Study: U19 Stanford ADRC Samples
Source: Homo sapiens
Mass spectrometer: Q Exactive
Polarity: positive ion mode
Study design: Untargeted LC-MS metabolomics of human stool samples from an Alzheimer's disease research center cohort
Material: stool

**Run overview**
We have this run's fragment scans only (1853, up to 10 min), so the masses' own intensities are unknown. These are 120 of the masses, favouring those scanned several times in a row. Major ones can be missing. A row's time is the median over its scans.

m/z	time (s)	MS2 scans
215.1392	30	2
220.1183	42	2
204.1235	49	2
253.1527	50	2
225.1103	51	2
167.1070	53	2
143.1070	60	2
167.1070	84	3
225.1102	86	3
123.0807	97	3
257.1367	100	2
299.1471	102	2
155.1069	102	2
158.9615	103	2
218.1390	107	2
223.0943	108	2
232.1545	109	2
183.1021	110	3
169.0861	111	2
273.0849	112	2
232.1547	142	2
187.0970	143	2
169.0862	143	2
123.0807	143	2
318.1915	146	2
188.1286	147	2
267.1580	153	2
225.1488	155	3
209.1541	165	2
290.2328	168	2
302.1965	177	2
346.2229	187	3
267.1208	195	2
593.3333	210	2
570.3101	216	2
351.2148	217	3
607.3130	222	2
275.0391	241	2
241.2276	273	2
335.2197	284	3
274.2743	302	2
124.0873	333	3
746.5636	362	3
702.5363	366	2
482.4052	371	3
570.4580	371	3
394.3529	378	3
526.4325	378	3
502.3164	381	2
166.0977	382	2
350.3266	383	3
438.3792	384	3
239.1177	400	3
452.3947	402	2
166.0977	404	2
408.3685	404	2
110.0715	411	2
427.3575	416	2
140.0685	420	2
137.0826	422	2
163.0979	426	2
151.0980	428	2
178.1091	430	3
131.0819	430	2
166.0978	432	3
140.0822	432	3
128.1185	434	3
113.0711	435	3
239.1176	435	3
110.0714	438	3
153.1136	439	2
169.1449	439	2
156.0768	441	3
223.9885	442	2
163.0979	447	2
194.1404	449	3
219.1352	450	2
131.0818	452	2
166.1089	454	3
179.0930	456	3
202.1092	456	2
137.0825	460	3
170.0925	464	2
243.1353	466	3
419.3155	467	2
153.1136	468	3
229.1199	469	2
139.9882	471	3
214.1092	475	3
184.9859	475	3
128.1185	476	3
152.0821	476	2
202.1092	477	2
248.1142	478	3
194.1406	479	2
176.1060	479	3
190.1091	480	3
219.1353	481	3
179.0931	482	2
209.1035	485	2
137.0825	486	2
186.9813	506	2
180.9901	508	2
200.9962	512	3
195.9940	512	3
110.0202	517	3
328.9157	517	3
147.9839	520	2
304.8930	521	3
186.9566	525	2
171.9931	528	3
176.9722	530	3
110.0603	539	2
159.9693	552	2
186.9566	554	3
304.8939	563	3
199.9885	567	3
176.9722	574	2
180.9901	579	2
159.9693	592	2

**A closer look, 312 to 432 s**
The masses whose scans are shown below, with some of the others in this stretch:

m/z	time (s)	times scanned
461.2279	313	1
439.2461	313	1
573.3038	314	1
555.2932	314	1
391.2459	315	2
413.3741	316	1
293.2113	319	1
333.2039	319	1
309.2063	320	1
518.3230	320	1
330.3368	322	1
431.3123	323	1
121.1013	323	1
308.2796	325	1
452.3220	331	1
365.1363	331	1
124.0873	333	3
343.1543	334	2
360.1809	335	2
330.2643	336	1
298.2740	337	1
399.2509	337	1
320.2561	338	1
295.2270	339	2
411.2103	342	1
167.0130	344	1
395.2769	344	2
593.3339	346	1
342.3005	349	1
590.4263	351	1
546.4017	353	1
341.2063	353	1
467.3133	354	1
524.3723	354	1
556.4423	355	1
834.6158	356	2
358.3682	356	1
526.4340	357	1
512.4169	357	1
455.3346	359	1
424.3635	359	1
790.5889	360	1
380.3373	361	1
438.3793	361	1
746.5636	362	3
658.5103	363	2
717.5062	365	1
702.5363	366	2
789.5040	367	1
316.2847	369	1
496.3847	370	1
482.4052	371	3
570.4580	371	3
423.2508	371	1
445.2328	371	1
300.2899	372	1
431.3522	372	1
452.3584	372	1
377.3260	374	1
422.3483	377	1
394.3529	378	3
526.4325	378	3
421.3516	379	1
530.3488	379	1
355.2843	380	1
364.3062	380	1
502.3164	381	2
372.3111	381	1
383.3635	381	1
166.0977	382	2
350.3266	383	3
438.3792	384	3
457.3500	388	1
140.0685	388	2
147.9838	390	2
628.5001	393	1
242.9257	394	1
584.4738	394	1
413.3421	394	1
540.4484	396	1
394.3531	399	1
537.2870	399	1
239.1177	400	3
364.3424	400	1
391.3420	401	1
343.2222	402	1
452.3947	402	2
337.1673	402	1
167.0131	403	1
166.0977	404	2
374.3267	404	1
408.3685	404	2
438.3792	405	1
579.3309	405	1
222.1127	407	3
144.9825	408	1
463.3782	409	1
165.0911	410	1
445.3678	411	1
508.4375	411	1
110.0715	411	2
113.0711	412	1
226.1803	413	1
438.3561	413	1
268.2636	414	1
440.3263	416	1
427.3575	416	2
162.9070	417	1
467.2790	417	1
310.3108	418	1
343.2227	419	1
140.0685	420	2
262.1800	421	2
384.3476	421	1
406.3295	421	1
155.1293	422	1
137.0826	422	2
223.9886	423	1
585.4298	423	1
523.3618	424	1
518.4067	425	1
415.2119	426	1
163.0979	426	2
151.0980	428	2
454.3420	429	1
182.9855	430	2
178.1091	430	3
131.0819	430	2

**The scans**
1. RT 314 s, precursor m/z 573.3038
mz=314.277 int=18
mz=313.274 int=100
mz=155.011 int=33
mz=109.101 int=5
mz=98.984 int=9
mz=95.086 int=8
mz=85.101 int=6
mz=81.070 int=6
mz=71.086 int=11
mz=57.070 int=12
Likely the lipid LPI 16:0 (C25H49O12P, [M+H]+).
Peaks:
  313.274 = C19H37O3+
  155.011 = C3H8O5P+
  109.101 = C8H13+
  98.984 = H4O4P+
  95.086 = C7H11+
  85.101 = C6H13+
  81.070 = C6H9+
  71.086 = C5H11+
  57.070 = C4H9+

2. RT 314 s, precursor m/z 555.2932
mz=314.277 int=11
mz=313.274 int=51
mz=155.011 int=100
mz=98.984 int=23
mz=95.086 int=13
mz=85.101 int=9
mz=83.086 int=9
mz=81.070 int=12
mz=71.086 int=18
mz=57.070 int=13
Appears at about the same time as scan 1, and together they fit one molecule, C25H49O12P, as [M+H]+ there and [M+H-H2O]+ here. Tentatively the lipid LPI 16:0 (C25H49O12P, [M+H-H2O]+).
Peaks:
  313.274 = C19H37O3+
  155.011 = C3H8O5P+
  98.984 = H4O4P+
  95.086 = C7H11+
  85.101 = C6H13+
  83.086 = C6H11+
  81.070 = C6H9+
  71.086 = C5H11+
  57.070 = C4H9+

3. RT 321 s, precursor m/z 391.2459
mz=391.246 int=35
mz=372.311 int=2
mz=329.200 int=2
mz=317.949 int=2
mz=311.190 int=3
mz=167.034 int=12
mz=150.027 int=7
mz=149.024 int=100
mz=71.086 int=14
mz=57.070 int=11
Tentative composition C21H36NaO5+. This ion alone may not settle the call.
Peaks:
  391.246 = precursor
  167.034 = C8H7O4+
  149.024 = C8H5O3+
  71.086 = C5H11+
  57.070 = C4H9+

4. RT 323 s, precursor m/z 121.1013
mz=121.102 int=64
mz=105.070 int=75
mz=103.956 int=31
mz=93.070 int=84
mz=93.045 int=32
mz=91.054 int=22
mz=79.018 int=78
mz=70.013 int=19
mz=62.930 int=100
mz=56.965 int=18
Composition C9H13+; not identified further. May be an in-source fragment.

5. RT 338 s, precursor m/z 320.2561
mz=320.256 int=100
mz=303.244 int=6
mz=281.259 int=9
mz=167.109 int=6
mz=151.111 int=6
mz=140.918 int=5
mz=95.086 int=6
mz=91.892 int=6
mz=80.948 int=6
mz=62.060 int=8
Composition C18H35NNaO2+; not identified further. This ion alone may not settle the call.

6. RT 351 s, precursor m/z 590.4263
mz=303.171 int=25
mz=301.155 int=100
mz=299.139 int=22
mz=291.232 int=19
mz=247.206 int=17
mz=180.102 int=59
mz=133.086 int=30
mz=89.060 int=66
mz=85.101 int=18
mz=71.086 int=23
Composition C31H60NO9+; not identified further. Class: Phenol ethers.
Peaks:
  291.232 = C19H31O2+
  247.206 = C17H27O+
  180.102 = C10H14NO2+
  85.101 = C6H13+
  71.086 = C5H11+

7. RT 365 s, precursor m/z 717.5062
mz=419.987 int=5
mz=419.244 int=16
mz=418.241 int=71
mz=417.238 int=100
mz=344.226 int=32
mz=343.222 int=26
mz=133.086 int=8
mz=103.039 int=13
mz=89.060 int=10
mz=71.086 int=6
Fragments with one fitting formula: 133.086 C6H13O3+, 103.039 C4H7O3+, 89.060 C4H9O2+, 71.086 C5H11+.

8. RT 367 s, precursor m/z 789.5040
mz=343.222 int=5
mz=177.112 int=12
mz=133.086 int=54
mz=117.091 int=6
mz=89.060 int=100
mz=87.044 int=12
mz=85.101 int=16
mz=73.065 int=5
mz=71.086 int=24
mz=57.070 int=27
Fragments with one fitting formula: 133.086 C6H13O3+, 117.091 C6H13O2+, 89.060 C4H9O2+, 87.044 C4H7O2+, 85.101 C6H13+, 73.065 C4H9O+, 71.086 C5H11+, 57.070 C4H9+. Commonly read as 133.086 (polyethylene glycol unit), 89.060 (polyethylene glycol unit), though other structures fit.

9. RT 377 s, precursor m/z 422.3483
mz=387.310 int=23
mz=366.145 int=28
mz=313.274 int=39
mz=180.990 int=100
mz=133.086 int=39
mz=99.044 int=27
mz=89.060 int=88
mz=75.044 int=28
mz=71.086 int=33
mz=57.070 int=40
Neutral losses: H2O + NH3 to 387.310. Fragments with one fitting formula: 133.086 C6H13O3+, 99.044 C5H7O2+, 89.060 C4H9O2+, 75.044 C3H7O2+, 71.086 C5H11+, 57.070 C4H9+. Commonly read as 133.086 (polyethylene glycol unit), 89.060 (polyethylene glycol unit), though other structures fit.

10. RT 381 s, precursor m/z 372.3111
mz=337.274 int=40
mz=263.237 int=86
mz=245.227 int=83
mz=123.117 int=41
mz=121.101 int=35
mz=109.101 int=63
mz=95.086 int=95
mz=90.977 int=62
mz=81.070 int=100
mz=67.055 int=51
[M+NH4]+ of C21H38O4. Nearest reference: MG 18:2; the fit is partial. Double-bond position and branching are not determined.
Peaks:
  337.274 = C21H37O3+ loss of H2O + NH3
  263.237 = C18H31O+
  245.227 = C18H29+
  123.117 = C9H15+
  121.101 = C9H13+
  109.101 = C8H13+
  95.086 = C7H11+
  81.070 = C6H9+

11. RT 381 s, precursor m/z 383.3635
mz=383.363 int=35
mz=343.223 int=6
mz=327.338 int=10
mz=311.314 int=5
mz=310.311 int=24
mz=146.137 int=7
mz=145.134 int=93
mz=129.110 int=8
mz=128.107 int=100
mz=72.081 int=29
Likely formula C23H46N2O2 ([M+H]+, ion C23H47N2O2+).
Possible structures for C23H46N2O2 [M+H]+ (probability):
  0.17 CCCCCCCCCCCCCCCC(=O)NCCCCNC(=O)CC (in silico)
  0.83 something else
Peaks:
  383.363 = precursor
  327.338 = C20H43N2O+ loss of C3H4O
  310.311 = C20H40NO+ loss of C3H7NO
  145.134 = C7H17N2O+
  128.107 = C7H14NO+
  72.081 = C4H10N+

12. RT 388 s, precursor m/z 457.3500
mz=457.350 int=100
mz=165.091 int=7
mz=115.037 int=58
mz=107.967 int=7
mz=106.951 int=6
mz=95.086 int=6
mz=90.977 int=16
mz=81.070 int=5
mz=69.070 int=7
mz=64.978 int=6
Tentative composition C24H50NaO6+. This ion alone may not settle the call.
Peaks:
  457.350 = precursor
  165.091 = C10H13O2+
  115.037 = C3H8NaO3+
  95.086 = C7H11+
  81.070 = C6H9+
  69.070 = C5H9+

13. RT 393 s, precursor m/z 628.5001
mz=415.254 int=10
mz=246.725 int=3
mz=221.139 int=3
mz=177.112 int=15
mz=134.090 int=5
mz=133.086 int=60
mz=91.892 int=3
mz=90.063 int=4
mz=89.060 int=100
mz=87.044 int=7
Tentatively CCCCCCCCCCCCCCOCCOCCOCCOCCOCCOCCOCCOCCOCCO or a related isomer (C32H66O10, [M+NH4]+). Class: Organooxygen compounds.
Peaks:
  415.254 = C18H39O10+
  177.112 = C8H17O4+
  133.086 = C6H13O3+
  89.060 = C4H9O2+
  87.044 = C4H7O2+

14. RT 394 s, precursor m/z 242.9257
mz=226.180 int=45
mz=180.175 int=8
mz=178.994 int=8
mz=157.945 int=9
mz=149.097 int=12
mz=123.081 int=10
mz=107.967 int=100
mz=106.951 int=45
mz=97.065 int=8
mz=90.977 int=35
Reads as inorganic or metal-containing ion.

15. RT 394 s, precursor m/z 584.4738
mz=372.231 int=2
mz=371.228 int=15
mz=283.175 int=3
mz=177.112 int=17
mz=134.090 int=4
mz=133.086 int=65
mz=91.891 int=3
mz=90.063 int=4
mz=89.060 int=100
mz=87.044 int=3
Tentatively CCCCCCCCCCCCCCOCCOCCOCCOCCOCCOCCOCCOCCO or a related isomer (C30H62O9, [M+NH4]+). Class: Organooxygen compounds.
Peaks:
  371.228 = C16H35O9+
  177.112 = C8H17O4+
  133.086 = C6H13O3+
  89.060 = C4H9O2+

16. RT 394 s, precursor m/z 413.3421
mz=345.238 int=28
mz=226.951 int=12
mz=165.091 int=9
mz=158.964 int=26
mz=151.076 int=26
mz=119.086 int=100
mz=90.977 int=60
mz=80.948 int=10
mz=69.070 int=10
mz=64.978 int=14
Composition C28H45O2+; not identified further. A better scan would help confirm this.

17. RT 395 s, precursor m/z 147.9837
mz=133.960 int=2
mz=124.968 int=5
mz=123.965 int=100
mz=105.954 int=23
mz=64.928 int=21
Reads as inorganic or metal-containing ion.

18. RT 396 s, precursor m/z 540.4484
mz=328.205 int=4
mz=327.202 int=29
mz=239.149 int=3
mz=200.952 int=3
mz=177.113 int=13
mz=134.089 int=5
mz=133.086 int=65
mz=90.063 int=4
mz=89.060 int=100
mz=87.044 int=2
Tentatively CCCCCCCCCCCCCCOCCOCCOCCOCCOCCOCCOCCO or a related isomer (C28H58O8, [M+NH4]+).
Peaks:
  327.202 = C14H31O8+

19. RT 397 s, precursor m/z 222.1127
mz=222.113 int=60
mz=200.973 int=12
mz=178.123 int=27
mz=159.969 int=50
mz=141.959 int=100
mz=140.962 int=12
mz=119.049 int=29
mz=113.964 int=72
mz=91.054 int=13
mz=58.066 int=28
Tentative composition C12H16NO3+. Some main peaks are unassigned, so the spectrum may be mixed.

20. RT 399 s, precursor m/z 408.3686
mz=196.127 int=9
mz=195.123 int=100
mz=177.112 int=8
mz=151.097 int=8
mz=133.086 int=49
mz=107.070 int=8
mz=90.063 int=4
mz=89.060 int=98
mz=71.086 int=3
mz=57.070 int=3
Tentatively 2-[2-[2-(2-tetradecoxyethoxy)ethoxy]ethoxy]ethanol, CCCCCCCCCCCCCCOCCOCCOCCOCCO or a related isomer (C22H46O5, [M+NH4]+). Class: Organooxygen compounds.
Peaks:
  195.123 = C8H19O5+
  151.097 = C6H15O4+
  107.070 = C4H11O3+

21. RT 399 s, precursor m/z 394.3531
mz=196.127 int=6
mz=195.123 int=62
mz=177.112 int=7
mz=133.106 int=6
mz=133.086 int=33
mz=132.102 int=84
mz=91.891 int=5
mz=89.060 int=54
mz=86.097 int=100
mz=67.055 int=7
Tentative composition C21H48NO5+.
Peaks:
  195.123 = C8H19O5+ loss of C13H29N
  67.055 = C5H7+

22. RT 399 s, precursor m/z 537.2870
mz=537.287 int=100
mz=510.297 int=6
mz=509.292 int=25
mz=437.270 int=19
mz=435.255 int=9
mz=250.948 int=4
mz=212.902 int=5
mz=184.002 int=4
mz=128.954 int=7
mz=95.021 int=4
Tentative composition C33H37N4O3+.
Possible structures for C33H36N4O3 [M+H]+ (probability):
  0.16 C=Cc1c(C)c2cc3nc(c(C)c4nc(cc5[nH]c(cc1[nH]2)c(C)c5CC)C(C)=C4)C(CCC(=O)OC=O)C3C
  0.07 C=Cc1c2[nH]c(c1C)C=C1NC(=C3CC(=O)OC(=O)c4c3[nH]c(c4C)C=c3[nH]c(c(C)c3CC)=C2)C(CC)C1C
  0.03 C=Cc1c(C)c2cc3nc(c(CC)c4nc(cc5[nH]c(cc1[nH]2)c(C)c5CC)C(C)=C4C(=O)OC=O)C(C)C3C
  0.74 something else
Peaks:
  537.287 = precursor
  509.292 = C32H37N4O2+ loss of CO
  437.270 = C29H33N4+ loss of C4H4O3
  435.255 = C29H31N4+ loss of C4H6O3

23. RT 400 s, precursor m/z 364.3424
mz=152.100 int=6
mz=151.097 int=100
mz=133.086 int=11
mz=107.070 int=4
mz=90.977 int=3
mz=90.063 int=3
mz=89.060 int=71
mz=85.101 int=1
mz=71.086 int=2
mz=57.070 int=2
Tentatively 2-[2-(2-tetradecoxyethoxy)ethoxy]ethanol, CCCCCCCCCCCCCCOCCOCCOCCO or a related isomer (C20H42O4, [M+NH4]+). Class: Organooxygen compounds.
Peaks:
  151.097 = C6H15O4+
  107.070 = C4H11O3+

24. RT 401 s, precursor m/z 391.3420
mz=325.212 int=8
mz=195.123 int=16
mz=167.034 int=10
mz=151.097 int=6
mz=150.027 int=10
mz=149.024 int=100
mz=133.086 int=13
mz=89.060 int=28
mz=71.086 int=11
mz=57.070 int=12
Elutes with scan 20, and together they fit one molecule, C22H46O5, as [M+NH4]+ there and [M+H]+ here. So this ion is probably C22H47O5+.

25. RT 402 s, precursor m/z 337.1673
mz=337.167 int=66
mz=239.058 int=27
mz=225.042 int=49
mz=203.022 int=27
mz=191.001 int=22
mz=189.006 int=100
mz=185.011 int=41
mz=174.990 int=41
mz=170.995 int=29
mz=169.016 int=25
Reads as metal adduct ion.

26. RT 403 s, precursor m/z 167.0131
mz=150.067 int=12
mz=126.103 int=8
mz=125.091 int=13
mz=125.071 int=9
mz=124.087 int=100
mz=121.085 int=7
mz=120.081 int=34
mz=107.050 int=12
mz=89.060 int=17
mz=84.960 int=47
Probably not a sample metabolite as such: calcium adduct ion, CaC5H7N2O2+. A better scan would help confirm this.

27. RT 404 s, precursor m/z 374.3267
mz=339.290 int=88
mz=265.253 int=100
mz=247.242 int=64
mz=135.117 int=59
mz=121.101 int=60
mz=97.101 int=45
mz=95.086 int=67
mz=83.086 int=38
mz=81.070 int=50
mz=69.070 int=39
Level 3: C21H40O4 | [M+NH4]+ | MG 18:1 or isomer. Double-bond position and branching are not determined.
Peaks:
  339.290 = C21H39O3+ loss of H2O + NH3
  265.253 = C18H33O+
  247.242 = C18H31+
  135.117 = C10H15+
  121.101 = C9H13+
  97.101 = C7H13+
  95.086 = C7H11+
  83.086 = C6H11+
  81.070 = C6H9+

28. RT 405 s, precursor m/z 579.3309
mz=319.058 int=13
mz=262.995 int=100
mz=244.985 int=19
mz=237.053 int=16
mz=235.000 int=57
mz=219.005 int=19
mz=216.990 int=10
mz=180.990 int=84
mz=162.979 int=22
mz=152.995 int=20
Likely formula C28H51O10P ([M+H]+, ion C28H52O10P+).
Possible structures for C28H51O10P [M+H]+ (probability):
  0.18 CCCCOC(=O)CC(C(=O)OCCCC)P(=O)(OCCCC)C(CC(=O)OCCCC)C(=O)OCCCC (in silico)
  0.82 something else
Peaks:
  262.995 = C8H8O8P+
  244.985 = C8H6O7P+
  237.053 = C8H14O6P+
  235.000 = C7H8O7P+
  219.005 = C7H8O6P+
  216.990 = C7H6O6P+
  180.990 = C4H6O6P+
  162.979 = C4H4O5P+
  152.995 = C3H6O5P+

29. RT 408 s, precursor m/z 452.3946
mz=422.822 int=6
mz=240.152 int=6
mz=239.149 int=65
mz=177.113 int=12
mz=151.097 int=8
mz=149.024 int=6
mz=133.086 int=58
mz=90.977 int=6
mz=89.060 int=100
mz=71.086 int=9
[M+NH4]+ of C24H50O6; probably CCCCCCCCCCCCCCOCCOCCOCCOCCOCCO or a near isomer. Class: Organooxygen compounds.
Peaks:
  239.149 = C10H23O6+
  151.097 = C6H15O4+
  71.086 = C5H11+

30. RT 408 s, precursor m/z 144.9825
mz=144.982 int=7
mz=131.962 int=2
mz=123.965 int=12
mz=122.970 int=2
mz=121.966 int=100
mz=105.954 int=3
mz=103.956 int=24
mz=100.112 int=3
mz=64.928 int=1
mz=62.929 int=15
Reads as inorganic or metal-containing ion.

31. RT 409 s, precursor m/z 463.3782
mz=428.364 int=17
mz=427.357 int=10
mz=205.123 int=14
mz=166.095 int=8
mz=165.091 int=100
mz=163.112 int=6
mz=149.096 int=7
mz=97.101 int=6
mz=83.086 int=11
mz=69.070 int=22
Tentatively Cc1c(C)c2c(c(C)c1O)CCC(C)(CCCC(C)CCCC(C)(O)CCCC(C)(C)O)O2 or a related isomer (C29H50O4, [M+H]+).
Possible structures for C29H50O4 [M+H]+ (probability):
  0.15 Cc1c(C)c2c(c(C)c1O)CCC(C)(CCCC(C)CCCC(C)(O)CCCC(C)(C)O)O2
  0.05 Cc1c(C)c2c(c(C)c1O)CCC(C)(CCCC(C)CC(O)CC(C)CCCC(C)(C)O)O2
  0.80 something else
Peaks:
  428.364 = C29H48O2+•
  427.357 = C29H47O2+ loss of 2 H2O
  205.123 = C13H17O2+
  165.091 = C10H13O2+
  163.112 = C11H15O+
  149.096 = C10H13O+
  97.101 = C7H13+
  83.086 = C6H11+
  69.070 = C5H9+

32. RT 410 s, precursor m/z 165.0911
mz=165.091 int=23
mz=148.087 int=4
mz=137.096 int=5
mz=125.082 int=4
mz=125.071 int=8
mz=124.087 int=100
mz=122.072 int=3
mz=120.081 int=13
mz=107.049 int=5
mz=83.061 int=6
Fragments with one fitting formula: 137.096 C9H13O+, 125.071 C6H9N2O+, 124.087 C6H10N3+, 120.081 C8H10N+.

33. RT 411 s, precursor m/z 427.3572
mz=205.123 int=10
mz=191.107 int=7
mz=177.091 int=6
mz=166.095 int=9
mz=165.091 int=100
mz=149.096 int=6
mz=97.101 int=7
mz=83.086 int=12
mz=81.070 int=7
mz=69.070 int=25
Likely formula C29H46O2 ([M+H]+, ion C29H47O2+). Class: Prenol lipids.
Possible structures for C29H46O2 [M+H]+ (probability):
  0.49 CC(C)=CCCC(C)=CCCC(C)CCCC1(C)CCc2c(C)c(O)c(C)c(C)c2O1
  0.51 something else
Peaks:
  205.123 = C13H17O2+
  191.107 = C12H15O2+
  177.091 = C11H13O2+
  165.091 = C10H13O2+
  149.096 = C10H13O+
  97.101 = C7H13+
  83.086 = C6H11+
  81.070 = C6H9+
  69.070 = C5H9+

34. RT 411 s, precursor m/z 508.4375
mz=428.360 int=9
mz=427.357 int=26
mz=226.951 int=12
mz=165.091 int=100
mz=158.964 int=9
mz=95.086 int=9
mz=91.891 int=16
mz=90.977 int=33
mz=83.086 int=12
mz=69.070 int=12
Likely formula C31H54O4 ([M+NH4]+, ion C31H58NO4+). A better scan would help confirm this.
Peaks:
  427.357 = C29H47O2+
  165.091 = C10H13O2+
  95.086 = C7H11+
  83.086 = C6H11+
  69.070 = C5H9+

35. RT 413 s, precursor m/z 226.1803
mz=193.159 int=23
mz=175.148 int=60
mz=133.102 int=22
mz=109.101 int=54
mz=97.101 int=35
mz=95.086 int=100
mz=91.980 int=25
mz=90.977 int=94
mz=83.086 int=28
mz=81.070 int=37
Tentative composition C13H24NO2+.
Peaks:
  133.102 = C10H13+
  109.101 = C8H13+ loss of C5H11NO2
  97.101 = C7H13+ loss of C6H11NO2
  95.086 = C7H11+ loss of C6H13NO2
  83.086 = C6H11+ loss of C7H13NO2
  81.070 = C6H9+ loss of C7H15NO2

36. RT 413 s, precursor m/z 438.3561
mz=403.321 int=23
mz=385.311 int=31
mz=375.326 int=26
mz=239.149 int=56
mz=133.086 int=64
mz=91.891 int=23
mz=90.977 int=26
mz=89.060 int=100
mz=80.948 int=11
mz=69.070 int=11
Fragments with one fitting formula: 133.086 C6H13O3+, 89.060 C4H9O2+, 69.070 C5H9+. Commonly read as 133.086 (polyethylene glycol unit), 89.060 (polyethylene glycol unit), though other structures fit.

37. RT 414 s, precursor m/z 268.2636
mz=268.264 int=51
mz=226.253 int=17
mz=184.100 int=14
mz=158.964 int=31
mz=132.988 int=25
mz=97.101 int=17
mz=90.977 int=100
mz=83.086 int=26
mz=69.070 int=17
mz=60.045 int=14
Tentative composition C17H34NO+. Some main peaks are unassigned, so the spectrum may be mixed.

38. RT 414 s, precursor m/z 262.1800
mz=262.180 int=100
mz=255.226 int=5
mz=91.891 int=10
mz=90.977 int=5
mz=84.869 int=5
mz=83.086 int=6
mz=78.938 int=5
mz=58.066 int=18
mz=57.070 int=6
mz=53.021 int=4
Tentatively Hexylcaine, CC(CNC1CCCCC1)OC(=O)c1ccccc1 (C16H23NO2, [M+H]+).

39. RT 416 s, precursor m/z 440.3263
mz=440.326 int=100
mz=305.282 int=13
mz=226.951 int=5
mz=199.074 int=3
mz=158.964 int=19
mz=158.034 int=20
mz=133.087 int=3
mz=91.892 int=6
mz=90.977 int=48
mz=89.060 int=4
Fragments with one fitting formula: 133.087 C6H13O3+, 89.060 C4H9O2+.

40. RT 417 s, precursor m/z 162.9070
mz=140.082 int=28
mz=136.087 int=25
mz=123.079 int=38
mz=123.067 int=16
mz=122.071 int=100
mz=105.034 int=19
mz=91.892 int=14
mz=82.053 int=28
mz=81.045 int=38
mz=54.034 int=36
No annotation.

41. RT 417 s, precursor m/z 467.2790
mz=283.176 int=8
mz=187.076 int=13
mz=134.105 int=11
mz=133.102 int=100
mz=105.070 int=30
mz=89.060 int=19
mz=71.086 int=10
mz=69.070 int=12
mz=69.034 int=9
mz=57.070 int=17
Likely formula C29H38O5 ([M+H]+, ion C29H39O5+).
Possible structures for C29H40O6 [M+H-H2O]+ (probability):
  0.11 CCCc1ccc(C2OC(C(O)CO)C3OC(c4ccc(CCC)cc4)OC(CCC)C3O2)cc1
  0.89 something else
Peaks:
  187.076 = C12H11O2+
  133.102 = C10H13+
  105.070 = C8H9+
  71.086 = C5H11+
  69.070 = C5H9+
  69.034 = C4H5O+
  57.070 = C4H9+

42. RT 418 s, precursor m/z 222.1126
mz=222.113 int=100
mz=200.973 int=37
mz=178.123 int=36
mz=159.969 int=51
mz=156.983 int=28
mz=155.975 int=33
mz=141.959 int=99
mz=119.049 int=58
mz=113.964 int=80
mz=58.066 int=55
Tentative composition C12H16NO3+. Some main peaks are unassigned, so the spectrum may be mixed.

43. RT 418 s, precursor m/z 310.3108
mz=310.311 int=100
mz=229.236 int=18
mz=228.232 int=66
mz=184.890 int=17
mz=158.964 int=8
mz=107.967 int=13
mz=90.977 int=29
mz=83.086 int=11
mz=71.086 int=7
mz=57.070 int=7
Tentatively N-cyclohexyltetradecanamide, CCCCCCCCCCCCCC(=O)NC1CCCCC1 or a related isomer (C20H39NO, [M+H]+).
Peaks:
  310.311 = precursor
  228.232 = C14H30NO+ loss of C6H10
  83.086 = C6H11+
  71.086 = C5H11+
  57.070 = C4H9+

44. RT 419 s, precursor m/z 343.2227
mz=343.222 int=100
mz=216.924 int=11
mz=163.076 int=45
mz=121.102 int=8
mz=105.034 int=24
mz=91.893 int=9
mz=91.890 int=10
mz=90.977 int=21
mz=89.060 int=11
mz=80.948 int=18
Fragments with one fitting formula: 121.102 C9H13+, 89.060 C4H9O2+. Commonly read as 89.060 (polyethylene glycol unit), though other structures fit.

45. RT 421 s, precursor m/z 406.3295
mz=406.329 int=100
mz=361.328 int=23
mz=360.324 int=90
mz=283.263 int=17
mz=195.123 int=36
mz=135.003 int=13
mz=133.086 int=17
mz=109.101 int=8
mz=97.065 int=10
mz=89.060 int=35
Tentative composition C23H45NNaO3+.
Peaks:
  406.329 = precursor
  360.324 = C22H43NNaO+ loss of CH2O2
  283.263 = C18H35O2+ loss of C5H10NNaO
  109.101 = C8H13+
  97.065 = C6H9O+

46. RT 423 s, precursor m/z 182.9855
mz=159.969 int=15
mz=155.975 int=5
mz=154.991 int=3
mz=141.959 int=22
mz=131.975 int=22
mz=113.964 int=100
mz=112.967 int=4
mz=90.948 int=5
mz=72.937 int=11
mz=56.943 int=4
Reads as inorganic or metal-containing ion.

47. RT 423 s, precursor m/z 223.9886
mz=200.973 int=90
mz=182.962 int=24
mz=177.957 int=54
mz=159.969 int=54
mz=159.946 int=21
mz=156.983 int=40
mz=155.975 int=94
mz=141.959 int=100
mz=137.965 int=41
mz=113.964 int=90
Reads as inorganic or metal-containing ion.

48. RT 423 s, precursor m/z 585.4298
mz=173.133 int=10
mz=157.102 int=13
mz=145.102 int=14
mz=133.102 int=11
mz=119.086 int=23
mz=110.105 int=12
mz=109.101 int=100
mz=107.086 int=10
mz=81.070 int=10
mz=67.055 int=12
Tentatively Antheraxanthin, CC(C=CC=C(C)C=CC1=C(C)CC(O)CC1(C)C)=CC=CC=C(C)C=CC=C(C)C=CC12OC1(C)CC(O)CC2(C)C or a related isomer (C40H56O3, [M+H]+).
Peaks:
  173.133 = C13H17+
  157.102 = C12H13+
  145.102 = C11H13+
  133.102 = C10H13+
  119.086 = C9H11+
  109.101 = C8H13+
  107.086 = C8H11+
  81.070 = C6H9+
  67.055 = C5H7+

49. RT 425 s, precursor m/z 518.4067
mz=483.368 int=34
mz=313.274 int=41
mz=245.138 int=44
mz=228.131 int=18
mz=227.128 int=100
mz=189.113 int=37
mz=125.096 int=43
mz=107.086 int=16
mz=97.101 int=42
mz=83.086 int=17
Tentative composition C28H56NO7+.
Peaks:
  483.368 = C28H51O6+ loss of H2O + NH3
  313.274 = C19H37O3+
  245.138 = C12H21O5+
  227.128 = C12H19O4+
  189.113 = C9H17O4+
  125.096 = C8H13O+
  107.086 = C8H11+
  97.101 = C7H13+
  83.086 = C6H11+

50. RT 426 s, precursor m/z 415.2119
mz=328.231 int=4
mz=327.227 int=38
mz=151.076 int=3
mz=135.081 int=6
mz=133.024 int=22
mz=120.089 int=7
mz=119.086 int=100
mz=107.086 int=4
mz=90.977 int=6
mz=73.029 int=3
Composition C24H31O6+; not identified further.
Peaks:
  135.081 = C9H11O+
  119.086 = C9H11+

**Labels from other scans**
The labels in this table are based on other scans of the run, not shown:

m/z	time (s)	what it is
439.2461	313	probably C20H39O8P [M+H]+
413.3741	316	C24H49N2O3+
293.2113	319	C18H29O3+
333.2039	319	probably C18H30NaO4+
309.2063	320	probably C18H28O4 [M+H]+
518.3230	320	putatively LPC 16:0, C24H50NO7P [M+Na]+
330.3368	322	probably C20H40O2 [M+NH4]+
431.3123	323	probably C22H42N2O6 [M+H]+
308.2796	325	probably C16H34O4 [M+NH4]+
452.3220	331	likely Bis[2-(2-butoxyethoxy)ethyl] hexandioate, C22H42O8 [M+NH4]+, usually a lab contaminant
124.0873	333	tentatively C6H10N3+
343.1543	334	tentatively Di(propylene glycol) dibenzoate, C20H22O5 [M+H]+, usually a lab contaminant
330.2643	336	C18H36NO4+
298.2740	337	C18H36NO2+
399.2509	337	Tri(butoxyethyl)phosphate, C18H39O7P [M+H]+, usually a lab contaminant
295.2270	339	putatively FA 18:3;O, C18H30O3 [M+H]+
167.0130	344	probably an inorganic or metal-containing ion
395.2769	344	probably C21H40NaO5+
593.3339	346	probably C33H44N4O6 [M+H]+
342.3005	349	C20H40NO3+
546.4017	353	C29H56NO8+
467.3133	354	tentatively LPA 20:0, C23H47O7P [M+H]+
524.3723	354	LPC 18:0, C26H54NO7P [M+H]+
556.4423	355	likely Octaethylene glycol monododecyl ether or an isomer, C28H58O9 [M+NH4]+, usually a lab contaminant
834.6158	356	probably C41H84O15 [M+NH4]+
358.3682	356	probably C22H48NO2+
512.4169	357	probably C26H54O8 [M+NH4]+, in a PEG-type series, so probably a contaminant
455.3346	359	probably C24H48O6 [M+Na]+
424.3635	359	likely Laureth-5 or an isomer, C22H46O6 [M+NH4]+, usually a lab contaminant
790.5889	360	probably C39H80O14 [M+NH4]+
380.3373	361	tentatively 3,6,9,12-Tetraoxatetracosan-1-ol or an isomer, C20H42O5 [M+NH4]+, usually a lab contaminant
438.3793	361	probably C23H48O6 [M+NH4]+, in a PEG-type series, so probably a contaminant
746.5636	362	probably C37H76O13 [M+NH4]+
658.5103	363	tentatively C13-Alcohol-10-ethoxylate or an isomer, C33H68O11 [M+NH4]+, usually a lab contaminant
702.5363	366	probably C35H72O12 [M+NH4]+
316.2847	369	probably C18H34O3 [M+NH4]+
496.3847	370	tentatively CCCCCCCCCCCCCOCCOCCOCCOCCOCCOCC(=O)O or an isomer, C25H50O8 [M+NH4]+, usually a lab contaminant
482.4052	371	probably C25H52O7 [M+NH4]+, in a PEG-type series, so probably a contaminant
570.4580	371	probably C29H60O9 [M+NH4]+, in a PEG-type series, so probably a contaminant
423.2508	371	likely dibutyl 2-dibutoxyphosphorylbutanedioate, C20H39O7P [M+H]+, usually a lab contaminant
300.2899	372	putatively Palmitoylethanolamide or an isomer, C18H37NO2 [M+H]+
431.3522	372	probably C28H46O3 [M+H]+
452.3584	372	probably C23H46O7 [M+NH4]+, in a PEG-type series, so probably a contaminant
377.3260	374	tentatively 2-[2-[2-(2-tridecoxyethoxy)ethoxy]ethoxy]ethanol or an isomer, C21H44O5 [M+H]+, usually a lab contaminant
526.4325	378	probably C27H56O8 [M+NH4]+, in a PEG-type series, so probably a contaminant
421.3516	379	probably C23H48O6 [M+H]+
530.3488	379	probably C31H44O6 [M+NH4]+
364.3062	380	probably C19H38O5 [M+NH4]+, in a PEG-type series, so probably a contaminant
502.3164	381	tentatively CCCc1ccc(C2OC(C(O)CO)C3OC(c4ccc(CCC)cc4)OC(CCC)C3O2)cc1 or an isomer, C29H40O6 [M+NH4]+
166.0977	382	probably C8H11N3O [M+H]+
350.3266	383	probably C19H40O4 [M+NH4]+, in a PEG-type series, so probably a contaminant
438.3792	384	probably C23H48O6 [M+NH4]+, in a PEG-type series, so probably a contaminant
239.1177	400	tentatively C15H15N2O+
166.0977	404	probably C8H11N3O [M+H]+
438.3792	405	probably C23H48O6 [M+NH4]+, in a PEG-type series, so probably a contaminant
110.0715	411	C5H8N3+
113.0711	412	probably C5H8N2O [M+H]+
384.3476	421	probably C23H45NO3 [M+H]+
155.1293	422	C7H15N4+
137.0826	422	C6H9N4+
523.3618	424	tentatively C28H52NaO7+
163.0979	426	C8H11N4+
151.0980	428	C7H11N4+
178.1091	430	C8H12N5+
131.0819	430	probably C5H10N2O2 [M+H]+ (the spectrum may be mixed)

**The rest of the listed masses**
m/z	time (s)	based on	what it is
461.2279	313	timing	probably [M+Na]+ of the molecule that gives 439.2461 (C20H39O8P)
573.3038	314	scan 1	likely LPI 16:0, C25H49O12P [M+H]+
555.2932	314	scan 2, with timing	probably [M+H-H2O]+ of the molecule that gives 573.3038 (likely LPI 16:0)
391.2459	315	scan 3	tentatively C21H36NaO5+
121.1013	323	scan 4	probably C9H13+
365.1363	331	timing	probably [M+Na]+ of the molecule that gives 343.1543 (tentatively Di(propylene glycol) dibenzoate), usually a lab contaminant
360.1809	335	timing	probably [M+NH4]+ of the molecule that gives 343.1543 (tentatively Di(propylene glycol) dibenzoate), usually a lab contaminant
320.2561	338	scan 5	probably C18H35NNaO2+
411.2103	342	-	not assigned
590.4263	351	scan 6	C31H60NO9+
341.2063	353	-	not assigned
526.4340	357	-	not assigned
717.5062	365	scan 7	not assigned
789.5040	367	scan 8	not assigned
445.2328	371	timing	probably [M+Na]+ of the molecule that gives 423.2508 (likely dibutyl 2-dibutoxyphosphorylbutanedioate), usually a lab contaminant
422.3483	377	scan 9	not assigned
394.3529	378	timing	probably [M+NH4]+ of the molecule that gives 377.3260 (C21H44O5), usually a lab contaminant
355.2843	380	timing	probably [M+H]+ of the molecule that gives 372.3111 (tentatively MG 18:2 or an isomer)
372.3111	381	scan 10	tentatively MG 18:2 or an isomer, C21H38O4 [M+NH4]+
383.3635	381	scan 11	probably C23H46N2O2 [M+H]+
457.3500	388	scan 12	tentatively C24H50NaO6+
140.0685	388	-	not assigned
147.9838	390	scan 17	probably an inorganic or metal-containing ion
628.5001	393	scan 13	tentatively CCCCCCCCCCCCCCOCCOCCOCCOCCOCCOCCOCCOCCOCCO or an isomer, C32H66O10 [M+NH4]+, usually a lab contaminant
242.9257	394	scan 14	probably an inorganic or metal-containing ion
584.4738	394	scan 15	tentatively CCCCCCCCCCCCCCOCCOCCOCCOCCOCCOCCOCCOCCO or an isomer, C30H62O9 [M+NH4]+, usually a lab contaminant
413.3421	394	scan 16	probably C28H45O2+
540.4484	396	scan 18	tentatively CCCCCCCCCCCCCCOCCOCCOCCOCCOCCOCCOCCO or an isomer, C28H58O8 [M+NH4]+, usually a lab contaminant
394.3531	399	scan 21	tentatively C21H48NO5+, in a PEG-type series, so probably a contaminant
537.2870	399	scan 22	tentatively C33H37N4O3+
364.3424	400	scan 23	tentatively 2-[2-(2-tetradecoxyethoxy)ethoxy]ethanol or an isomer, C20H42O4 [M+NH4]+, usually a lab contaminant
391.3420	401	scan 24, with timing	probably [M+H]+ of the molecule that gives 408.3685 (C22H46O5), usually a lab contaminant
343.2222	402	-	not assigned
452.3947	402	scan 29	likely CCCCCCCCCCCCCCOCCOCCOCCOCCOCCO or an isomer, C24H50O6 [M+NH4]+, usually a lab contaminant
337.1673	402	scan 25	probably a metal adduct ion
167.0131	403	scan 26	probably a calcium adduct ion
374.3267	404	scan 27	tentatively MG 18:1 or an isomer, C21H40O4 [M+NH4]+
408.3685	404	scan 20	tentatively 2-[2-[2-(2-tetradecoxyethoxy)ethoxy]ethoxy]ethanol or an isomer, C22H46O5 [M+NH4]+, usually a lab contaminant
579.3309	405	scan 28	probably C28H51O10P [M+H]+
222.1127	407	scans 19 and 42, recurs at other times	tentatively C12H16NO3+ (the spectrum may be mixed) (perhaps background, or a peak's tail)
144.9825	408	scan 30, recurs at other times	probably an inorganic or metal-containing ion (perhaps background, or a peak's tail)
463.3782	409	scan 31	tentatively Cc1c(C)c2c(c(C)c1O)CCC(C)(CCCC(C)CCCC(C)(O)CCCC(C)(C)O)O2 or an isomer, C29H50O4 [M+H]+
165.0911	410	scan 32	not assigned
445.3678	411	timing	probably [M+H-H2O]+ of the molecule that gives 463.3782 (C29H50O4)
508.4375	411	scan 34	probably C31H54O4 [M+NH4]+
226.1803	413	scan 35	tentatively C13H24NO2+
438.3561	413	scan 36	not assigned
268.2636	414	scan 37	tentatively C17H34NO+ (the spectrum may be mixed)
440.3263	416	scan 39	not assigned
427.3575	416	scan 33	probably C29H46O2 [M+H]+
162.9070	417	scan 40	not assigned
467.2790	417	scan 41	probably C29H38O5 [M+H]+
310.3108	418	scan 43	tentatively N-cyclohexyltetradecanamide or an isomer, C20H39NO [M+H]+, usually a lab contaminant
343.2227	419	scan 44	not assigned
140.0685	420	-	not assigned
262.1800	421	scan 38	tentatively Hexylcaine, C16H23NO2 [M+H]+
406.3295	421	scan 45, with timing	probably [M+Na]+ of the molecule that gives 384.3476 (C23H45NO3)
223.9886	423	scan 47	probably an inorganic or metal-containing ion
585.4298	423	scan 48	tentatively Antheraxanthin or an isomer, C40H56O3 [M+H]+
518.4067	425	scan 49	tentatively C28H56NO7+
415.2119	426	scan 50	C24H31O6+
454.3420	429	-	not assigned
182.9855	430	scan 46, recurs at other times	probably an inorganic or metal-containing ion (perhaps background, or a peak's tail)

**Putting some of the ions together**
- At 313 s, 2 masses probably come from one molecule, C20H39O8P: 439.2461 [M+H]+ and 461.2279 [M+Na]+.
- At 314 s, 2 masses probably come from one molecule, likely LPI 16:0 (C25H49O12P): 573.3038 [M+H]+ and 555.2932 [M+H-H2O]+.
- At 334 s, 3 masses probably come from one molecule, tentatively Di(propylene glycol) dibenzoate (C20H22O5), usually a lab contaminant: 343.1543 [M+H]+, 365.1363 [M+Na]+ and 360.1809 [M+NH4]+.
- At 371 s, 2 masses probably come from one molecule, likely dibutyl 2-dibutoxyphosphorylbutanedioate (C20H39O7P), usually a lab contaminant: 423.2508 [M+H]+ and 445.2328 [M+Na]+.
- At 374 s, 2 masses probably come from one molecule, tentatively 2-[2-[2-(2-tridecoxyethoxy)ethoxy]ethoxy]ethanol or an isomer (C21H44O5), usually a lab contaminant: 377.3260 [M+H]+ and 394.3529 [M+NH4]+.
- At 381 s, 2 masses probably come from one molecule, tentatively MG 18:2 or an isomer (C21H38O4): 372.3111 [M+NH4]+ and 355.2843 [M+H]+.
- At 404 s, 2 masses probably come from one molecule, tentatively 2-[2-[2-(2-tetradecoxyethoxy)ethoxy]ethoxy]ethanol or an isomer (C22H46O5), usually a lab contaminant: 408.3685 [M+NH4]+ and 391.3420 [M+H]+.
- At 409 s, 2 masses probably come from one molecule, tentatively Cc1c(C)c2c(c(C)c1O)CCC(C)(CCCC(C)CCCC(C)(O)CCCC(C)(C)O)O2 or an isomer (C29H50O4): 463.3782 [M+H]+ and 445.3678 [M+H-H2O]+.
- At 421 s, 2 masses probably come from one molecule, C23H45NO3: 384.3476 [M+H]+ and 406.3295 [M+Na]+.